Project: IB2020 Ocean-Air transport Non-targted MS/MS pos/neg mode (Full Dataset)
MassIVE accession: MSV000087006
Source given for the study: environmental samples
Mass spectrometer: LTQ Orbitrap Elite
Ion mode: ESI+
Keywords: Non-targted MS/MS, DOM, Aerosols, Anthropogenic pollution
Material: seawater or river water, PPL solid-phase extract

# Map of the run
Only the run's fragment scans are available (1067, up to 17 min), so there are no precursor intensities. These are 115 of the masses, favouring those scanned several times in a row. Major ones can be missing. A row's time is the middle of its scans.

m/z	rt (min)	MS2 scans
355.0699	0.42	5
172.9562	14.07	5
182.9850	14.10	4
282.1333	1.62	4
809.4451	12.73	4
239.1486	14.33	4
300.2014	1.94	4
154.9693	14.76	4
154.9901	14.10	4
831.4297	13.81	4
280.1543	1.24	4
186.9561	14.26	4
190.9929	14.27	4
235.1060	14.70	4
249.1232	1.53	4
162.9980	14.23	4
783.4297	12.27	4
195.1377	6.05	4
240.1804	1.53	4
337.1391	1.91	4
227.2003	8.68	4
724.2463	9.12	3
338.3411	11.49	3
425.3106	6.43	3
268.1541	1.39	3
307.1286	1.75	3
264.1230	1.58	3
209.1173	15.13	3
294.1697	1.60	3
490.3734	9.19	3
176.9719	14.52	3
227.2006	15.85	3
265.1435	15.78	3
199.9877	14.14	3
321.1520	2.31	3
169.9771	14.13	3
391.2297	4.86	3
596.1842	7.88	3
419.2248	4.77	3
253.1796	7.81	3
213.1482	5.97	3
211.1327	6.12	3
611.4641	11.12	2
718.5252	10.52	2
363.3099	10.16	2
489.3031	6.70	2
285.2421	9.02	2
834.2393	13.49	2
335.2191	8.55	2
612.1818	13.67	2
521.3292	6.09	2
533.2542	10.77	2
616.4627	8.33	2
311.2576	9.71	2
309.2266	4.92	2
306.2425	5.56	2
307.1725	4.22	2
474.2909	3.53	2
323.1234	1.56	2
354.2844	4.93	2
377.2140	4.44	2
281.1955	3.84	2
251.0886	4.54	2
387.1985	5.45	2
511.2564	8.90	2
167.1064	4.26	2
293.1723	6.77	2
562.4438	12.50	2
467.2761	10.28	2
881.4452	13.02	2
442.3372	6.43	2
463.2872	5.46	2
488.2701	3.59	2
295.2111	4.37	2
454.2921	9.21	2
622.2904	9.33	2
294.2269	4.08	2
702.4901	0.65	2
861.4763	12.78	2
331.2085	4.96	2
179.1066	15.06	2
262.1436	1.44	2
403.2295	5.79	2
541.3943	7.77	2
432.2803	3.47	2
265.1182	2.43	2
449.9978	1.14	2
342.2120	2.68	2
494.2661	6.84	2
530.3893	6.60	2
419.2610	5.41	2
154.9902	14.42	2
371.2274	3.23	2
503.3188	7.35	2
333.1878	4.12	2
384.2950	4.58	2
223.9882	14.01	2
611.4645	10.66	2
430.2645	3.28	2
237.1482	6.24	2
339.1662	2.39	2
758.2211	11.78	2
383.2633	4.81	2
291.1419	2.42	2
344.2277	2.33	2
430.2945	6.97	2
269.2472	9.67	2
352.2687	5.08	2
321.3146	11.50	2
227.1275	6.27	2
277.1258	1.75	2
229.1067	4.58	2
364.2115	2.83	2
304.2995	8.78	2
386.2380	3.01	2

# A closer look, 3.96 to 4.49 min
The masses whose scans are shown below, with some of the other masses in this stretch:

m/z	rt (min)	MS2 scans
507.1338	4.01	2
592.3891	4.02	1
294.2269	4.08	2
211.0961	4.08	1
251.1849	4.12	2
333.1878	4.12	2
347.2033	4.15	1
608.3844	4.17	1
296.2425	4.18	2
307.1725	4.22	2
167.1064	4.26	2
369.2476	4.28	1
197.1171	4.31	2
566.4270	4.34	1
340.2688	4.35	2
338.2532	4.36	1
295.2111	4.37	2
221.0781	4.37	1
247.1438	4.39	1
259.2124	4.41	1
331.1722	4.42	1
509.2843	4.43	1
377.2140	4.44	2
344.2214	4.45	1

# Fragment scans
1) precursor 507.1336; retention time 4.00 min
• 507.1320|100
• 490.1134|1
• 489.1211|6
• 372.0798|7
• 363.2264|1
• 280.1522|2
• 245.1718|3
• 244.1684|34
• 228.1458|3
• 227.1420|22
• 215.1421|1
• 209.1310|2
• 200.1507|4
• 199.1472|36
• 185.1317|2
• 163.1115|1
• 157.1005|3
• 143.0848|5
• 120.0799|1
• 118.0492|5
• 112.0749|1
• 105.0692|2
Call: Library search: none. Formula: undetermined. Mass differences fit H2O to 489.1211. Low-mass fragments fit 157.1005 C12H13+, 143.0848 C11H11+, 118.0492 C4H8NO3+.

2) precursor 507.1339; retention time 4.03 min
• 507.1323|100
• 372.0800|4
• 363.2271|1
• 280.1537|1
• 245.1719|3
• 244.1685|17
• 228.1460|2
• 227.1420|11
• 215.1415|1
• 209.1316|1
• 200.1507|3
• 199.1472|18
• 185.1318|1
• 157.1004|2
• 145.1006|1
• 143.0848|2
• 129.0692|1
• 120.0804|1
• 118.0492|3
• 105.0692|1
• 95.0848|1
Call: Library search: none. Formula: undetermined. Low-mass fragments fit 157.1004 C12H13+, 143.0848 C11H11+, 118.0492 C4H8NO3+.

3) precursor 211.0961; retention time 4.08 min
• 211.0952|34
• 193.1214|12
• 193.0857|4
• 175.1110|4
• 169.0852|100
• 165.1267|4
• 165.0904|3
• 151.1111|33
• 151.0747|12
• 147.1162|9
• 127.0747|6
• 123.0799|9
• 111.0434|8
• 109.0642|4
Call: C11H15O4+; most likely C11H14O4 as [M+H]+. No structure assigned.
Assigned peaks:
  111.0434 C6H7O2+
  123.0799 C8H11O+
  127.0747 C7H11O2+
  151.0747 C9H11O2+
  169.0852 C9H13O3+
  211.0952 C11H15O4+ precursor

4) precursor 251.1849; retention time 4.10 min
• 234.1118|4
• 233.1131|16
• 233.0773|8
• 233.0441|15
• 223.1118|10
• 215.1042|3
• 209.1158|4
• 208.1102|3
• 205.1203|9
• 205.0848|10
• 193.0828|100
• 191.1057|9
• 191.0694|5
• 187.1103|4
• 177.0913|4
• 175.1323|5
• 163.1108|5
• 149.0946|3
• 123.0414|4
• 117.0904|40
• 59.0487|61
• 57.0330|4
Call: Tentative composition C12H27O5+.

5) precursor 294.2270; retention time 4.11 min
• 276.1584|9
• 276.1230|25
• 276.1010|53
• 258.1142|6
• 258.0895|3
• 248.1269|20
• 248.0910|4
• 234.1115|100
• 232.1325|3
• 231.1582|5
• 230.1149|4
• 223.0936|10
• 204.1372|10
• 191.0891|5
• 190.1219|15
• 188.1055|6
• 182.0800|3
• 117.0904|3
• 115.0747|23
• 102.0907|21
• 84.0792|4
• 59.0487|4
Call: Ion formula C14H32NO5+; adduct and structure open. This scan alone may not settle the call.

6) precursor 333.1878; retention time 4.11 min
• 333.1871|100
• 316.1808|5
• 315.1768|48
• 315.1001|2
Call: C14H30NaO7+; most likely C14H30O7 as [M+Na]+. No structure assigned. Class: Organooxygen compounds. Another ion of the same compound would help confirm this.
Assigned peaks:
  315.1768 C14H28NaO6+
  333.1871 C14H30NaO7+ precursor

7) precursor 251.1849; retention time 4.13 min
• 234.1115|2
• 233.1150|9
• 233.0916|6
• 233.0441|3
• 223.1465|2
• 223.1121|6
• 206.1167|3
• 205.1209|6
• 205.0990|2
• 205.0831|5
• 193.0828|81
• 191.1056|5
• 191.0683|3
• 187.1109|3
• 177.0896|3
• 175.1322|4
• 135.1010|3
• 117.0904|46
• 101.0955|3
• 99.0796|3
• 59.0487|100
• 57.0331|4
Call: C12H27O5+; most likely C12H26O5 as [M+H]+. No structure assigned. This scan alone may not settle the call.
Structure candidates for C12H26O5 [M+H]+, most likely first:
  Tetrapropylene glycol, CC(O)COC(C)COC(C)COC(C)CO 38%
  CC(O)COC(C)COCC(C)OCC(C)O 5%
  not listed 57%
Assigned peaks:
  59.0487 C3H7O+
  117.0904 C6H13O2+
  175.1322 C9H19O3+

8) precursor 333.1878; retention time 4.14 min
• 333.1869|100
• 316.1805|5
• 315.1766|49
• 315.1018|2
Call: C14H30NaO7+; most likely C14H30O7 as [M+Na]+. No structure assigned. Class: Organooxygen compounds. Another ion of the same compound would help confirm this.
Assigned peaks:
  315.1766 C14H28NaO6+
  333.1869 C14H30NaO7+ precursor

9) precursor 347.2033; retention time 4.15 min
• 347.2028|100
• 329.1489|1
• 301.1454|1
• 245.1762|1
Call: Tentative composition C15H32NaO7+. Another ion of the same compound would help confirm this.

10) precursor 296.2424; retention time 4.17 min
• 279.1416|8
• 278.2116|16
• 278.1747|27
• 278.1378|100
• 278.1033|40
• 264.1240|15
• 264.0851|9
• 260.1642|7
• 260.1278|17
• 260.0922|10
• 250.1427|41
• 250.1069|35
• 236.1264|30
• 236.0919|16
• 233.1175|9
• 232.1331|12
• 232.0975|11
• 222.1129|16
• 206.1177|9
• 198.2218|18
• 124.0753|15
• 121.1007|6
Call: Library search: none. Formula: undetermined.

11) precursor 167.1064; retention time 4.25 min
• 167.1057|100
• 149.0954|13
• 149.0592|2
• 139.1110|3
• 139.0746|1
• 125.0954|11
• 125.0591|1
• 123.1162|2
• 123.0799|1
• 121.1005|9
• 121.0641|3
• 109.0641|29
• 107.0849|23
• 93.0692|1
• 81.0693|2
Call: Ion formula C10H15O2+; adduct and structure open.
Assigned peaks:
  81.0693 C6H9+
  107.0849 C8H11+
  109.0641 C7H9O+
  121.0641 C8H9O+
  121.1005 C9H13+
  123.1162 C9H15+
  125.0591 C7H9O2+
  125.0954 C8H13O+
  139.1110 C9H15O+
  149.0954 C10H13O+
  167.1057 C10H15O2+ precursor

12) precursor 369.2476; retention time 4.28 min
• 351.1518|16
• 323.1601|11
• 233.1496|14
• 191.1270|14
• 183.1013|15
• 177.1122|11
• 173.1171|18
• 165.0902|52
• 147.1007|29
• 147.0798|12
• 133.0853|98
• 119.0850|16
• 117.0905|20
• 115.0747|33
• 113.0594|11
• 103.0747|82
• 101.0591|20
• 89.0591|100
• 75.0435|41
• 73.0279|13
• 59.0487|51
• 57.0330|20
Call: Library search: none. Tentative formulas, best first: C17H37O8+, score 0.54. The first would be C17H36O8 as [M+H]+. Under C17H37O8+: fragments: 191.1270 C9H19O4+, 183.1013 C10H15O3+, 177.1122 C8H17O4+, 173.1171 C9H17O3+, 165.0902 C10H13O2+, 147.1007 C7H15O3+, 147.0798 C10H11O+, 133.0853 C6H13O3+, 119.0850 C9H11+, 117.0905 C6H13O2+, 115.0747 C6H11O2+, 113.0594 C6H9O2+, 103.0747 C5H11O2+, 101.0591 C5H9O2+, 89.0591 C4H9O2+, 75.0435 C3H7O2+, 73.0279 C3H5O2+, 59.0487 C3H7O+, 57.0330 C3H5O+.

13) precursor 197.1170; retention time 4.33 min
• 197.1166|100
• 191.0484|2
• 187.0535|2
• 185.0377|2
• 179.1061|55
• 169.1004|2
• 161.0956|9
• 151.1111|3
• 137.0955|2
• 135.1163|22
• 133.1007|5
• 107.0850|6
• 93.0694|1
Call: Putatively Loliolide (C11H16O3, [M+H]+): CC1(C)CC(O)CC2(C)OC(=O)C=C12.
Assigned peaks:
  93.0694 C7H9+
  107.0850 C8H11+
  133.1007 C10H13+
  135.1163 C10H15+
  137.0955 C9H13O+
  151.1111 C10H15O+
  161.0956 C11H13O+
  179.1061 C11H15O2+
  197.1166 C11H17O3+ precursor

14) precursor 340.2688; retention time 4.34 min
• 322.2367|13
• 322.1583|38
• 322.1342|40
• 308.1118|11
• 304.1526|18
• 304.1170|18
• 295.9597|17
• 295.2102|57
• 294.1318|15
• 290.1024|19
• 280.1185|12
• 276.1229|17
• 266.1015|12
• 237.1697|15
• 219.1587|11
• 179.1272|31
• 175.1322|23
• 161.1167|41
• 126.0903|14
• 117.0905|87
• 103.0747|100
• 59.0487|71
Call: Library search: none. Formula: undetermined. Mass differences fit C2H7N to 295.2102. Low-mass fragments fit 126.0903 C7H12NO+, 117.0905 C6H13O2+, 103.0747 C5H11O2+, 59.0487 C3H7O+.

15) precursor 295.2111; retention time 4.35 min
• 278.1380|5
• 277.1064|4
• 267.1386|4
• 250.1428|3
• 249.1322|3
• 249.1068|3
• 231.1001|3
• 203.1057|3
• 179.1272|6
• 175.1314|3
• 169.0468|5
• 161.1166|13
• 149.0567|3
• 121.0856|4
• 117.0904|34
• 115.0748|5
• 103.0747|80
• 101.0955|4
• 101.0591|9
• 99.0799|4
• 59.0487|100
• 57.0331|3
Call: C14H31O6+; most likely C14H30O6 as [M+H]+. No structure assigned. Class: Organooxygen compounds.
Structure candidates for C14H30O6 [M+H]+, most likely first:
  CC(O)COC(C)COC(C)COC(C)COCCO (in silico) 11%
  not listed 89%
Assigned peaks:
  59.0487 C3H7O+
  101.0591 C5H9O2+
  103.0747 C5H11O2+
  115.0748 C6H11O2+
  117.0904 C6H13O2+
  161.1166 C8H17O3+
  179.1272 C8H19O4+

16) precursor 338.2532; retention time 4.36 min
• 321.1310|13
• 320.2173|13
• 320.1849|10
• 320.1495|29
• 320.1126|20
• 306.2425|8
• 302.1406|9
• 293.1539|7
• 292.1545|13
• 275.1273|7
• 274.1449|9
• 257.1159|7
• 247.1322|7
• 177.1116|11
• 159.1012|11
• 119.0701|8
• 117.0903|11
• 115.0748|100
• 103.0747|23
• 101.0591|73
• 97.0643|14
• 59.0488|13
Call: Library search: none. Tentative formulas, best first: C16H36NO6+, score 0.50. The first would be C16H32O6 as [M+NH4]+. Under C16H36NO6+: fragment formulas: 177.1116 C8H17O4+, 159.1012 C8H15O3+, 119.0701 C5H11O3+, 117.0903 C6H13O2+, 115.0748 C6H11O2+, 103.0747 C5H11O2+, 101.0591 C5H9O2+, 97.0643 C6H9O+, 59.0488 C3H7O+.

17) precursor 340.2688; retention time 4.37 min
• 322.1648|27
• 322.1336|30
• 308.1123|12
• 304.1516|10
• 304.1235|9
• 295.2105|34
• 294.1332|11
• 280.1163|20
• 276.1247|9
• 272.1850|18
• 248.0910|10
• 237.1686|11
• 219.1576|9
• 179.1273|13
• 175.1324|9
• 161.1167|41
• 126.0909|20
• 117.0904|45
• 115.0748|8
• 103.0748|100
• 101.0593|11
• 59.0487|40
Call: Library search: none. Formula: undetermined. Mass differences fit C2H7N to 295.2105. Low-mass fragments fit 126.0909 C7H12NO+, 117.0904 C6H13O2+, 115.0748 C6H11O2+, 103.0748 C5H11O2+, 101.0593 C5H9O2+, 59.0487 C3H7O+.

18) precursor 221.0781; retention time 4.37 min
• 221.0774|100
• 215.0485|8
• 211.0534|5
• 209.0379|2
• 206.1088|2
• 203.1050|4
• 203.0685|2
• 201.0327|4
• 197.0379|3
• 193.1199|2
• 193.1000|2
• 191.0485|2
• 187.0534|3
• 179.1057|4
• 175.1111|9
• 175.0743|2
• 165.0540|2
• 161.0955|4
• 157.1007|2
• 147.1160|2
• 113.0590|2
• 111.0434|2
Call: Tentative composition C10H14NaO4+. This spectrum alone may not be enough to confirm it.

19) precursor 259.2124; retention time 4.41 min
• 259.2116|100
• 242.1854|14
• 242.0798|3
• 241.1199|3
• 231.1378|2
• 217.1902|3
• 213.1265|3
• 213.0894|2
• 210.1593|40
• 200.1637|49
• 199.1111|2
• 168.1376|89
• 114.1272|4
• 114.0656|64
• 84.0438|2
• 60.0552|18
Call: C12H27N4O2+; most likely C12H26N4O2 as [M+H]+. No structure assigned. Class: Carboxylic acids and derivatives.
Assigned peaks:
  114.0656 C4H8N3O+
  114.1272 C7H16N+
  168.1376 C10H18NO+
  200.1637 C11H22NO2+
  210.1593 C11H20N3O+
  242.1854 C12H24N3O2+
  259.2116 C12H27N4O2+ precursor

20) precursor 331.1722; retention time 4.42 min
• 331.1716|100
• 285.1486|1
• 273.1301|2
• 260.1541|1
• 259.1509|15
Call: Tentative composition C14H28NaO7+.
Assigned peaks:
  259.1509 C11H24NaO5+
  273.1301 C11H22NaO6+
  331.1716 C14H28NaO7+ precursor

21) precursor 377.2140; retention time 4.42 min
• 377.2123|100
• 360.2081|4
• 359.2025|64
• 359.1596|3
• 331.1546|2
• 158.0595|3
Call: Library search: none. Tentative formulas, best first: C22H33O3S+, score 0.26. Mass differences fit H2O to 359.2025.

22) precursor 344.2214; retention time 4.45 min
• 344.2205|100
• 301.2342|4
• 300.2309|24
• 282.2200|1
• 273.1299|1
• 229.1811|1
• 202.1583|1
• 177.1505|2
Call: Ion formula C21H30NO3+; adduct and structure open.
Assigned peaks:
  202.1583 C14H20N+
  300.2309 C20H30NO+
  344.2205 C21H30NO3+ precursor

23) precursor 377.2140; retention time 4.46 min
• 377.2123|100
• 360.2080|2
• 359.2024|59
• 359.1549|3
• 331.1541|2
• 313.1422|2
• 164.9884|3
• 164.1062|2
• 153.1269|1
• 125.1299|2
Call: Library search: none. Tentative formulas, best first: C22H33O3S+, score 0.20. Mass differences fit H2O to 359.2024.

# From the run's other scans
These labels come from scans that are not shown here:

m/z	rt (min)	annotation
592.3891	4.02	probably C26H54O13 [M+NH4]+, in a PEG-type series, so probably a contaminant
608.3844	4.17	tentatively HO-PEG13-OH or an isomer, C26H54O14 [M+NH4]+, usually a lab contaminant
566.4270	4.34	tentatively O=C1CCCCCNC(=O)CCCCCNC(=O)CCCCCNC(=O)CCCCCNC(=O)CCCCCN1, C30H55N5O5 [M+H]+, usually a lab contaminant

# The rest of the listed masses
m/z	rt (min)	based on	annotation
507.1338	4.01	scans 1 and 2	not assigned
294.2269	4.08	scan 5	probably C14H32NO5+
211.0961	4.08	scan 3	probably C11H14O4 [M+H]+
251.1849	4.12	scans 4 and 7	probably C12H26O5 [M+H]+, in a PEG-type series, so probably a contaminant
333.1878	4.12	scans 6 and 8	probably C14H30O7 [M+Na]+
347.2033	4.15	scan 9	tentatively C15H32NaO7+
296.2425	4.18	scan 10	not assigned
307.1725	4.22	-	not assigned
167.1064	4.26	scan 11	C10H15O2+
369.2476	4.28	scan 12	not assigned
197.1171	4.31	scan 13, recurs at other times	putatively Loliolide, C11H16O3 [M+H]+ (perhaps background, or a peak's tail)
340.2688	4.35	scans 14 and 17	not assigned
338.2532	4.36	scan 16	not assigned
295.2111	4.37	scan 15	probably C14H30O6 [M+H]+, in a PEG-type series, so probably a contaminant
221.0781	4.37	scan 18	tentatively C10H14NaO4+
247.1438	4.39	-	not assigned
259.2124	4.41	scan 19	probably C12H26N4O2 [M+H]+
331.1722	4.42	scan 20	tentatively C14H28NaO7+
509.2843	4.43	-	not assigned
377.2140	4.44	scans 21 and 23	not assigned
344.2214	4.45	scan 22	C21H30NO3+